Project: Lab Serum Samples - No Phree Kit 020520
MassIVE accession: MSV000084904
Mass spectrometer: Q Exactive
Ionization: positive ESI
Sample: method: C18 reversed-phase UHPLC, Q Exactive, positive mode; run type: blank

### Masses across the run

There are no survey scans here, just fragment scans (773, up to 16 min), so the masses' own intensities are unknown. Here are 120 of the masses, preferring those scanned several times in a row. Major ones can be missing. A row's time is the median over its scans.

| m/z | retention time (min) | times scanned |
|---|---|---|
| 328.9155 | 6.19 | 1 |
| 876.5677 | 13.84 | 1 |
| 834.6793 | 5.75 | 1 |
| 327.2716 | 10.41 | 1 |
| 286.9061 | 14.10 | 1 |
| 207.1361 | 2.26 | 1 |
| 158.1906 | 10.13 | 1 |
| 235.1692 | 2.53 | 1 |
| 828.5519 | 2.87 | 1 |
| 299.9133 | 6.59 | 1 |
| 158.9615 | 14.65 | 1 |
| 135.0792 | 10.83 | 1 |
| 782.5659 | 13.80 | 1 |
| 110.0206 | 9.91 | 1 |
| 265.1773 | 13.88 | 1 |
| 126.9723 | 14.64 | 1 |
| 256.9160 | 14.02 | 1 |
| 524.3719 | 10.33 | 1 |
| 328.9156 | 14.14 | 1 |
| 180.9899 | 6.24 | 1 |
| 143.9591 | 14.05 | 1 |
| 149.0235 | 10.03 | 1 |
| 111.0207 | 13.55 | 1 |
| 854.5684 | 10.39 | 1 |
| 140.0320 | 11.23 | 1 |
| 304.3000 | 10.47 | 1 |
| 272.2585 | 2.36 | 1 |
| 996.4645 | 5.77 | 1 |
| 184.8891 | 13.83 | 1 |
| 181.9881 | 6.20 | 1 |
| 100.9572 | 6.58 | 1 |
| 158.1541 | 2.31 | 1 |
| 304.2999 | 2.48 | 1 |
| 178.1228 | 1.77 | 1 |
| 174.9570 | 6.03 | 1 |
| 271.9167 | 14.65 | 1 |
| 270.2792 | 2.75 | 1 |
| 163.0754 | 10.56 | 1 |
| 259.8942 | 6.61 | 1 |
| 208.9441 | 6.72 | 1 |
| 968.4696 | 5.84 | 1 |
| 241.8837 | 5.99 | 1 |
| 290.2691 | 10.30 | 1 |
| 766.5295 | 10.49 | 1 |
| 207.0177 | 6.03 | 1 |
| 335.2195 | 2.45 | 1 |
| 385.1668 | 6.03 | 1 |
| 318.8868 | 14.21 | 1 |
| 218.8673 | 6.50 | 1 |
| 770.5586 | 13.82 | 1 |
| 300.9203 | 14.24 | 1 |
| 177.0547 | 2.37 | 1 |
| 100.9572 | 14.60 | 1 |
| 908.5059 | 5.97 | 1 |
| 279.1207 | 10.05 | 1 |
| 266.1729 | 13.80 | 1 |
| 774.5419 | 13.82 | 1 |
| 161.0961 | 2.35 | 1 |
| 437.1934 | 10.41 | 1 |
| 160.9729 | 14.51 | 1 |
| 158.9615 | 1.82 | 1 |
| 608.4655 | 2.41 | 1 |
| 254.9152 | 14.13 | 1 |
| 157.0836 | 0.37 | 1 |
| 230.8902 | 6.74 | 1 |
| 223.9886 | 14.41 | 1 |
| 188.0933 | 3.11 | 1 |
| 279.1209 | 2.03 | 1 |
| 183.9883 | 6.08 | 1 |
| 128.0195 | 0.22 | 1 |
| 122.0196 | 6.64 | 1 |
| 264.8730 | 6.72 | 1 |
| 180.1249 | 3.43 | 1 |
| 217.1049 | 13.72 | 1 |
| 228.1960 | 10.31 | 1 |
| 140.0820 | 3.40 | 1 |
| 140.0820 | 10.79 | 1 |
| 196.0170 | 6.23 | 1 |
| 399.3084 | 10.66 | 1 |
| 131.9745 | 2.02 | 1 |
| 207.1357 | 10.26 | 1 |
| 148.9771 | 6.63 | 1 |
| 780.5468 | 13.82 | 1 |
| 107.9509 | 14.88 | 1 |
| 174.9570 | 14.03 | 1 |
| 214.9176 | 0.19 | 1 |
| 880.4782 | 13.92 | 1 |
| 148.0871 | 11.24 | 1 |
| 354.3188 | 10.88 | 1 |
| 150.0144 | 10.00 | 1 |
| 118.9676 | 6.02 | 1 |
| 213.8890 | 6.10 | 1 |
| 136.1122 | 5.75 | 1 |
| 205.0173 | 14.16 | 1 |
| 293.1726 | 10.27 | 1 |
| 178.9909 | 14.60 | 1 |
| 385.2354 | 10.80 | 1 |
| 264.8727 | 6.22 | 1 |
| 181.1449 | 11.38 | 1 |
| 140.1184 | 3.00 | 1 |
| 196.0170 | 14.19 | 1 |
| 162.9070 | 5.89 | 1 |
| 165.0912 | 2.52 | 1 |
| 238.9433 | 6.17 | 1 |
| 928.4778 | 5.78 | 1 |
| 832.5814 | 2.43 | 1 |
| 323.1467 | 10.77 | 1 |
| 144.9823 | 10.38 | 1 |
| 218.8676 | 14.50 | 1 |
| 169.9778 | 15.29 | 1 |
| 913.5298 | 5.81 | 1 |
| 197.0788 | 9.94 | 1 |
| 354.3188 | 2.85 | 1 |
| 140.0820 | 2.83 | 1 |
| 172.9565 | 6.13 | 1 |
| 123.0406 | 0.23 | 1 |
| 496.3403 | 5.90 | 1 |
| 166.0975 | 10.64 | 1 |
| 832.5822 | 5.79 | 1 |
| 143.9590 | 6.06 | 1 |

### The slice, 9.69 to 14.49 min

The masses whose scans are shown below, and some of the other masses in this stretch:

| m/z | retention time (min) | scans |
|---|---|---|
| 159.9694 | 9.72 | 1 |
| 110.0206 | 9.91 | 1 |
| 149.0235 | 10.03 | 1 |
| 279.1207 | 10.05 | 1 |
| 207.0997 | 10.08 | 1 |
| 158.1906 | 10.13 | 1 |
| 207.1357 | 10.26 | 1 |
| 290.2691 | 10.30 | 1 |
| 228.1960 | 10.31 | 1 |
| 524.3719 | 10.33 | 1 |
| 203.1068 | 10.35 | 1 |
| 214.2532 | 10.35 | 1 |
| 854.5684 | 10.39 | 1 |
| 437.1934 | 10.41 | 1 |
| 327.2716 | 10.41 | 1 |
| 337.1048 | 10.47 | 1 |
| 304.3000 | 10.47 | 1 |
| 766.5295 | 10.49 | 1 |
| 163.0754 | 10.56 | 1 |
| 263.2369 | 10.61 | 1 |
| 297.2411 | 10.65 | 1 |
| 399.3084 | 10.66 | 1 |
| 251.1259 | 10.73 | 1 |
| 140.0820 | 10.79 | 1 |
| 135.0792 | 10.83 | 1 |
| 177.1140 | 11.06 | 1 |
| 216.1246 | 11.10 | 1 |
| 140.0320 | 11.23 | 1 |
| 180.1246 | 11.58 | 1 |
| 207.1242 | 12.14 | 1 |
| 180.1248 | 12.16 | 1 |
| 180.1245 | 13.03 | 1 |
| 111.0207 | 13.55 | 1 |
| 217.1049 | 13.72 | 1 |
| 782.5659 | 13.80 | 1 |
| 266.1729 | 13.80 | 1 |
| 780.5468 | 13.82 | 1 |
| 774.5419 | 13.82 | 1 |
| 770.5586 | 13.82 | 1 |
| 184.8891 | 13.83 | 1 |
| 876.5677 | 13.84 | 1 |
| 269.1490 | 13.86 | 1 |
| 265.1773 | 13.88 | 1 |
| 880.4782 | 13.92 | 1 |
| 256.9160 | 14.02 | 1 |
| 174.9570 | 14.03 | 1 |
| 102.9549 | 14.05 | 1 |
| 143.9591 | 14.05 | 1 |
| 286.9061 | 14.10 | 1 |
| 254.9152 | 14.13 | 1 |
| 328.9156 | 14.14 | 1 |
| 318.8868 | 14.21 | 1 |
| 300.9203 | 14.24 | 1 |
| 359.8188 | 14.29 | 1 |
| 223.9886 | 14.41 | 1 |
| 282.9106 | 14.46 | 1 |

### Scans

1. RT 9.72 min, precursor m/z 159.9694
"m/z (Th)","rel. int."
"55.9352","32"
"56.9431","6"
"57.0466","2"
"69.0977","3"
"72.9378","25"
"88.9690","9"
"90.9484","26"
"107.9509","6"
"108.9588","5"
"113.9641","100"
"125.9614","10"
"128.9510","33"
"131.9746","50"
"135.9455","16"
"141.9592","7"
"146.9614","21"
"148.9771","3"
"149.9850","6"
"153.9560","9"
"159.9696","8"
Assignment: Reads as inorganic or metal-containing ion. Estimated probability 0.80.

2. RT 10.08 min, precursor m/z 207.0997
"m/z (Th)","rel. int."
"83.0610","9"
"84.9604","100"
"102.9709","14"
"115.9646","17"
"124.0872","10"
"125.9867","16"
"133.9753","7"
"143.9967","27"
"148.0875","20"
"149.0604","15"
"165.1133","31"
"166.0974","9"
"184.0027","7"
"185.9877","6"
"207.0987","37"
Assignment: Fragments with one fitting formula: 148.0875 C8H10N3+, 124.0872 C6H10N3+, 83.0610 C4H7N2+. No confident formula. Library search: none.

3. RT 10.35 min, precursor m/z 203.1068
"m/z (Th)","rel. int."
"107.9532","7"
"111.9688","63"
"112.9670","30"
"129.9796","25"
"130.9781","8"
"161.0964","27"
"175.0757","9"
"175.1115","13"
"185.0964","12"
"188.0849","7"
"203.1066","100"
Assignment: Mass differences fit H2O to 185.0964, CO to 175.1115, C2H4 to 175.0757, C2H2O to 161.0964. Assigned ions: 185.0964 C13H13O+, 175.0757 C11H11O2+, 161.0964 C11H13O+. Tentative composition C13H15O2+.

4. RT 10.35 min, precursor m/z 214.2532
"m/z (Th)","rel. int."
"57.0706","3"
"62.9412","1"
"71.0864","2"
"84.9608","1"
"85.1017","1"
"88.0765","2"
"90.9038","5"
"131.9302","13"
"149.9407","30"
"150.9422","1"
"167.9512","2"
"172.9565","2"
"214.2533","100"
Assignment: Peaks explained: 85.1017 C6H13+, 71.0864 C5H11+, 57.0706 C4H9+. Tentative composition C14H32N+.

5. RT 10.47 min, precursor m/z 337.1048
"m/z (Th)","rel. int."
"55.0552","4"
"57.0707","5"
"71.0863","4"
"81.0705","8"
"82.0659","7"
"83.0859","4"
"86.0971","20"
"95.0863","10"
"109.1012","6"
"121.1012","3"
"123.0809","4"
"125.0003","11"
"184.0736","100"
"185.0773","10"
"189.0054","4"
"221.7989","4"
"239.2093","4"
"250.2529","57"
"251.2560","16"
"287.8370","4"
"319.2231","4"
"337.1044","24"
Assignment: Fragments with one fitting formula: 109.1012 C8H13+, 95.0863 C7H11+, 86.0971 C5H12N+, 82.0659 C5H8N+, 81.0705 C6H9+. No confident formula. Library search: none.

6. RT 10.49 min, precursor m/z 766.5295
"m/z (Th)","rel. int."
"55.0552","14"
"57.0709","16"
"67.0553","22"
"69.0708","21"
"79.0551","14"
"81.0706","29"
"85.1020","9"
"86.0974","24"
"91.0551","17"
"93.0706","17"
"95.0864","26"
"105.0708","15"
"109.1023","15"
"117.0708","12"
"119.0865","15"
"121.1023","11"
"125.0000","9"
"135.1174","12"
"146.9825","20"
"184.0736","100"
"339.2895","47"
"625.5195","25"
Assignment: Fragments with one fitting formula: 95.0864 C7H11+, 93.0706 C7H9+, 86.0974 C5H12N+, 81.0706 C6H9+, 69.0708 C5H9+. No confident formula. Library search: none.

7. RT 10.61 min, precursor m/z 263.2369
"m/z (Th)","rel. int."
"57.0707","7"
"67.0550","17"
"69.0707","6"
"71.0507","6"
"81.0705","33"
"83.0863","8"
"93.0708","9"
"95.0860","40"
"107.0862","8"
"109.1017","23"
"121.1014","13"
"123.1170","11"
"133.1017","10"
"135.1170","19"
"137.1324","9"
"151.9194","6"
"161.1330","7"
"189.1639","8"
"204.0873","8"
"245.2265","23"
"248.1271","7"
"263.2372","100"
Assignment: Mass differences fit H2O to 245.2265. Assigned ions: 109.1017 C8H13+, 95.0860 C7H11+, 81.0705 C6H9+. Composition C18H31O+; not identified further. Estimated probability 1.00.

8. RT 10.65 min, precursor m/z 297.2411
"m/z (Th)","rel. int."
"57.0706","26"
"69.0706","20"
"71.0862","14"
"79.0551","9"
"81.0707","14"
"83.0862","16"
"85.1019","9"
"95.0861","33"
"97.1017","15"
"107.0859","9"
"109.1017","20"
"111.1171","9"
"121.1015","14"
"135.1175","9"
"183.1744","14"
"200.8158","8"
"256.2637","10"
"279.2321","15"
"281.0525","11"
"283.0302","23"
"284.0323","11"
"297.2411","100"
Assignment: Mass differences fit H2O to 279.2321. Fragments with one fitting formula: 109.1017 C8H13+, 95.0861 C7H11+, 83.0862 C6H11+, 69.0706 C5H9+, 57.0706 C4H9+. No confident formula. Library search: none.

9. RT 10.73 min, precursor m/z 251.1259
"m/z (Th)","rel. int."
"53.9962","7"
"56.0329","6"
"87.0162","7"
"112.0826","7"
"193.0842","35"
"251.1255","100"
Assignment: Tentative composition C12H20NaO4+. Estimated probability 0.89.

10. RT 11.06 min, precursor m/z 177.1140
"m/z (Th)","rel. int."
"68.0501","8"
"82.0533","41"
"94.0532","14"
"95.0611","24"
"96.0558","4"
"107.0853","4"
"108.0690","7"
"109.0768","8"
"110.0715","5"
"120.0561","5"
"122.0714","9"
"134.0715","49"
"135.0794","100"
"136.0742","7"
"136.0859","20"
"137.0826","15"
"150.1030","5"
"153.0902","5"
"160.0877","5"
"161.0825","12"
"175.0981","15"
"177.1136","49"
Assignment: Peaks explained: 161.0825 C8H9N4+, 134.0715 C7H8N3+, 122.0714 C6H8N3+, 109.0768 C6H9N2+, 95.0611 C5H7N2+, 68.0501 C4H6N+. Ion C9H13N4+, likely [M+H]+ of C9H12N4; structure open. Estimated probability 0.87.

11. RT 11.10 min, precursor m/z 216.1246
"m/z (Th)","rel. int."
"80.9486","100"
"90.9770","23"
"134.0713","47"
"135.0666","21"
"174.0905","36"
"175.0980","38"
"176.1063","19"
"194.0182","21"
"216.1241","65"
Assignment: Tentative composition C11H14N5+. This spectrum alone may not be enough to confirm it. Estimated probability 0.75.

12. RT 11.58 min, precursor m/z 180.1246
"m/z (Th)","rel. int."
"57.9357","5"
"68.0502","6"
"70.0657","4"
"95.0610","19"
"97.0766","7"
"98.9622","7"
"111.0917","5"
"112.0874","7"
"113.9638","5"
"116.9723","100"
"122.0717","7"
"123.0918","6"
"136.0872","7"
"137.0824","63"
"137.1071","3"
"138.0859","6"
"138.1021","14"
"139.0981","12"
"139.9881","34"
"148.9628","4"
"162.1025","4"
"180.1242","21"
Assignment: Fragments: 137.0824 C6H9N4+, 95.0610 C5H7N2+. Composition C8H14N5+; not identified further.

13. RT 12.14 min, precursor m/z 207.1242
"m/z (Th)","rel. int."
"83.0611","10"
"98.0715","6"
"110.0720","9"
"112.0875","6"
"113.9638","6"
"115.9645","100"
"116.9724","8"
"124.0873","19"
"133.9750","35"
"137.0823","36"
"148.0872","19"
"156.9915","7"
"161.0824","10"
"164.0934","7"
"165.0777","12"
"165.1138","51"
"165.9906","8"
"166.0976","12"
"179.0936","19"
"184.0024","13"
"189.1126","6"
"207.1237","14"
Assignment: Mass differences fit C2H4 to 179.0936, C2H2O to 165.1138, C3H6 to 165.0777, C2H6O to 161.0824. Tentative composition C10H15N4O+. Another ion of the same compound would help confirm this. Estimated probability 0.79.

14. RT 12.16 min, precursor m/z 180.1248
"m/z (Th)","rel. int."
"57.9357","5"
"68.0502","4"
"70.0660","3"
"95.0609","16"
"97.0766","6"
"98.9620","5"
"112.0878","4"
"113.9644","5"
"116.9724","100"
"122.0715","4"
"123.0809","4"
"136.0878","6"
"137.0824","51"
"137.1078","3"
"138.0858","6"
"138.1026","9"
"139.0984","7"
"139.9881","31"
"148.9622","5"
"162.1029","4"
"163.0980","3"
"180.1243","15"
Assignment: Assigned product ions: 139.0984 C6H11N4+, 138.1026 C7H12N3+, 137.0824 C6H9N4+, 95.0609 C5H7N2+. Composition C8H14N5+; not identified further. Much of the strong signal is not assigned to this ion.

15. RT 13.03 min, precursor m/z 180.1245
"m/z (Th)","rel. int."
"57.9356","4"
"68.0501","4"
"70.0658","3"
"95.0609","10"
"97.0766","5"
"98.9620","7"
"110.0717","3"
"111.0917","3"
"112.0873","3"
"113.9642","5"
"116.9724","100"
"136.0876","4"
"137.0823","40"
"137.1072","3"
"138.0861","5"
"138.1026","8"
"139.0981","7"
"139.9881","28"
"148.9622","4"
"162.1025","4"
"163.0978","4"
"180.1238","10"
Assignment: Peaks explained: 137.0823 C6H9N4+, 95.0609 C5H7N2+. Tentative composition C8H14N5+. Much of the strong signal is not assigned to this ion.

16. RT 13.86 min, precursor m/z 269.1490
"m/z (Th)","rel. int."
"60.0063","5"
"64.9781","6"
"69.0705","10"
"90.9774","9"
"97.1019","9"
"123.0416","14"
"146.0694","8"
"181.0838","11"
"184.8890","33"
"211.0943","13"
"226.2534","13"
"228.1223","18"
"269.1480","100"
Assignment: Fragments with one fitting formula: 97.1019 C7H13+, 69.0705 C5H9+. No confident formula. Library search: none.

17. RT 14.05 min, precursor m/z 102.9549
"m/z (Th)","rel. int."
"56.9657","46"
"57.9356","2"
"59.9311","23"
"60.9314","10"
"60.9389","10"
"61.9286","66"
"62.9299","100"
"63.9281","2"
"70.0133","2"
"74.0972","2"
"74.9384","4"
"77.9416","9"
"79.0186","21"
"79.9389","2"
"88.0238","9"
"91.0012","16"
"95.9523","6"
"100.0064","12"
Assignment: Reads as inorganic or metal-containing ion. Estimated probability 0.80.

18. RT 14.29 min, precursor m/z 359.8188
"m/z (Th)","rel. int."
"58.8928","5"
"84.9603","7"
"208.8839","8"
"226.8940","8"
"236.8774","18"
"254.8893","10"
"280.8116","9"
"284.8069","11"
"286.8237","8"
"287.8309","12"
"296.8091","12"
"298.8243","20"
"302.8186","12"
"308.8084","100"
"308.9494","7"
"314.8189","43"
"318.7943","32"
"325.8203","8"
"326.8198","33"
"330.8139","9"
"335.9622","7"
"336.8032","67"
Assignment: Reads as inorganic or metal-containing ion. Estimated probability 0.80.

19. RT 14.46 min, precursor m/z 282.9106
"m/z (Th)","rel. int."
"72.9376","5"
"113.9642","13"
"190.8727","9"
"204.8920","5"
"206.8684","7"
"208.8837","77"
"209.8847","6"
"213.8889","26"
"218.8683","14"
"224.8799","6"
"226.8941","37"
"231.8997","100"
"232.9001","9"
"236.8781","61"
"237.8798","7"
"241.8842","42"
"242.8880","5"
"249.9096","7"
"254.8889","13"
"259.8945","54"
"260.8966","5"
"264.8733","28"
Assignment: Reads as inorganic or metal-containing ion. Estimated probability 0.80.

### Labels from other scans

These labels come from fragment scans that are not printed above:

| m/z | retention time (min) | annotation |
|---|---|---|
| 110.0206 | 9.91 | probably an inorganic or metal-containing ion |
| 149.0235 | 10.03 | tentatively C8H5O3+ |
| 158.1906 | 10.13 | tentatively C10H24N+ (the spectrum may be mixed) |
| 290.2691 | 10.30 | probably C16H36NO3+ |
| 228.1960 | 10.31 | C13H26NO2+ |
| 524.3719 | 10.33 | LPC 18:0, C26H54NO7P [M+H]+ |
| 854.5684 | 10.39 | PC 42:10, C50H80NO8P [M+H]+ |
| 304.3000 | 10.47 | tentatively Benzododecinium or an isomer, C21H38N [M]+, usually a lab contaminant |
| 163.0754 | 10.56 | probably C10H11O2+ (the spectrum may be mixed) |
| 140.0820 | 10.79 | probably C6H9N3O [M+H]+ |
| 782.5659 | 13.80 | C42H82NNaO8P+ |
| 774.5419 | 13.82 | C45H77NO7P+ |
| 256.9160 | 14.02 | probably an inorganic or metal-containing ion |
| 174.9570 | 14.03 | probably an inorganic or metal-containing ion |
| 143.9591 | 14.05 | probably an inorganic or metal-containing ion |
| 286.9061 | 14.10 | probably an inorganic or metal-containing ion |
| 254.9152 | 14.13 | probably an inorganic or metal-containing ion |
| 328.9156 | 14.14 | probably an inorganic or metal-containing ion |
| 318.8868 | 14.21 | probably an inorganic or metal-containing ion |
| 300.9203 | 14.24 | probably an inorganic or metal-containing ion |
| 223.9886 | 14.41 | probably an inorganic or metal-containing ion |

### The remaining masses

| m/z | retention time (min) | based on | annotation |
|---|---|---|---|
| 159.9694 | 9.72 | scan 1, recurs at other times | probably an inorganic or metal-containing ion (perhaps background, or a peak's tail) |
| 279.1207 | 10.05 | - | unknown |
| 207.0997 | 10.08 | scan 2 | unknown |
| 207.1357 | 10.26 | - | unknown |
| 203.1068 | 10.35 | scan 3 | tentatively C13H15O2+ |
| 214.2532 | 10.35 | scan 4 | tentatively C14H32N+ |
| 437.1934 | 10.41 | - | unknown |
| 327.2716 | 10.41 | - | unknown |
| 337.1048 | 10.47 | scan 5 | unknown |
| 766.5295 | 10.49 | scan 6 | unknown |
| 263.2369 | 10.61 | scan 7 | C18H31O+ |
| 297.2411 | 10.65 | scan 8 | unknown |
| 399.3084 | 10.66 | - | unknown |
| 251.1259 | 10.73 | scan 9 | tentatively C12H20NaO4+ |
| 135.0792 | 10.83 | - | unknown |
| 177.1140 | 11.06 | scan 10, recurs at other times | probably C9H12N4 [M+H]+ (perhaps background, or a peak's tail) |
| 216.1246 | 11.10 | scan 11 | tentatively C11H14N5+ |
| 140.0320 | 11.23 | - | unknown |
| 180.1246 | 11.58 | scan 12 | probably C8H14N5+ |
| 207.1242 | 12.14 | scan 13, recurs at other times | tentatively C10H15N4O+ (perhaps background, or a peak's tail) |
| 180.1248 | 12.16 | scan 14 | probably C8H14N5+ (the spectrum may be mixed) |
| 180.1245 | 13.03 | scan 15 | tentatively C8H14N5+ (the spectrum may be mixed) |
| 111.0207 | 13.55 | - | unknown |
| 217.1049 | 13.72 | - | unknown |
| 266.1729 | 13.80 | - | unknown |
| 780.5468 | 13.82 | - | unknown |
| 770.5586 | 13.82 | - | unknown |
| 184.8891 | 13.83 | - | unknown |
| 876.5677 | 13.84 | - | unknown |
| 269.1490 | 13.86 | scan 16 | unknown |
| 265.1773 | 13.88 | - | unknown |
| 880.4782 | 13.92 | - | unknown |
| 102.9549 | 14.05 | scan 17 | probably an inorganic or metal-containing ion |
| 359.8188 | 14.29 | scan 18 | probably an inorganic or metal-containing ion |
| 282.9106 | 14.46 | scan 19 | probably an inorganic or metal-containing ion |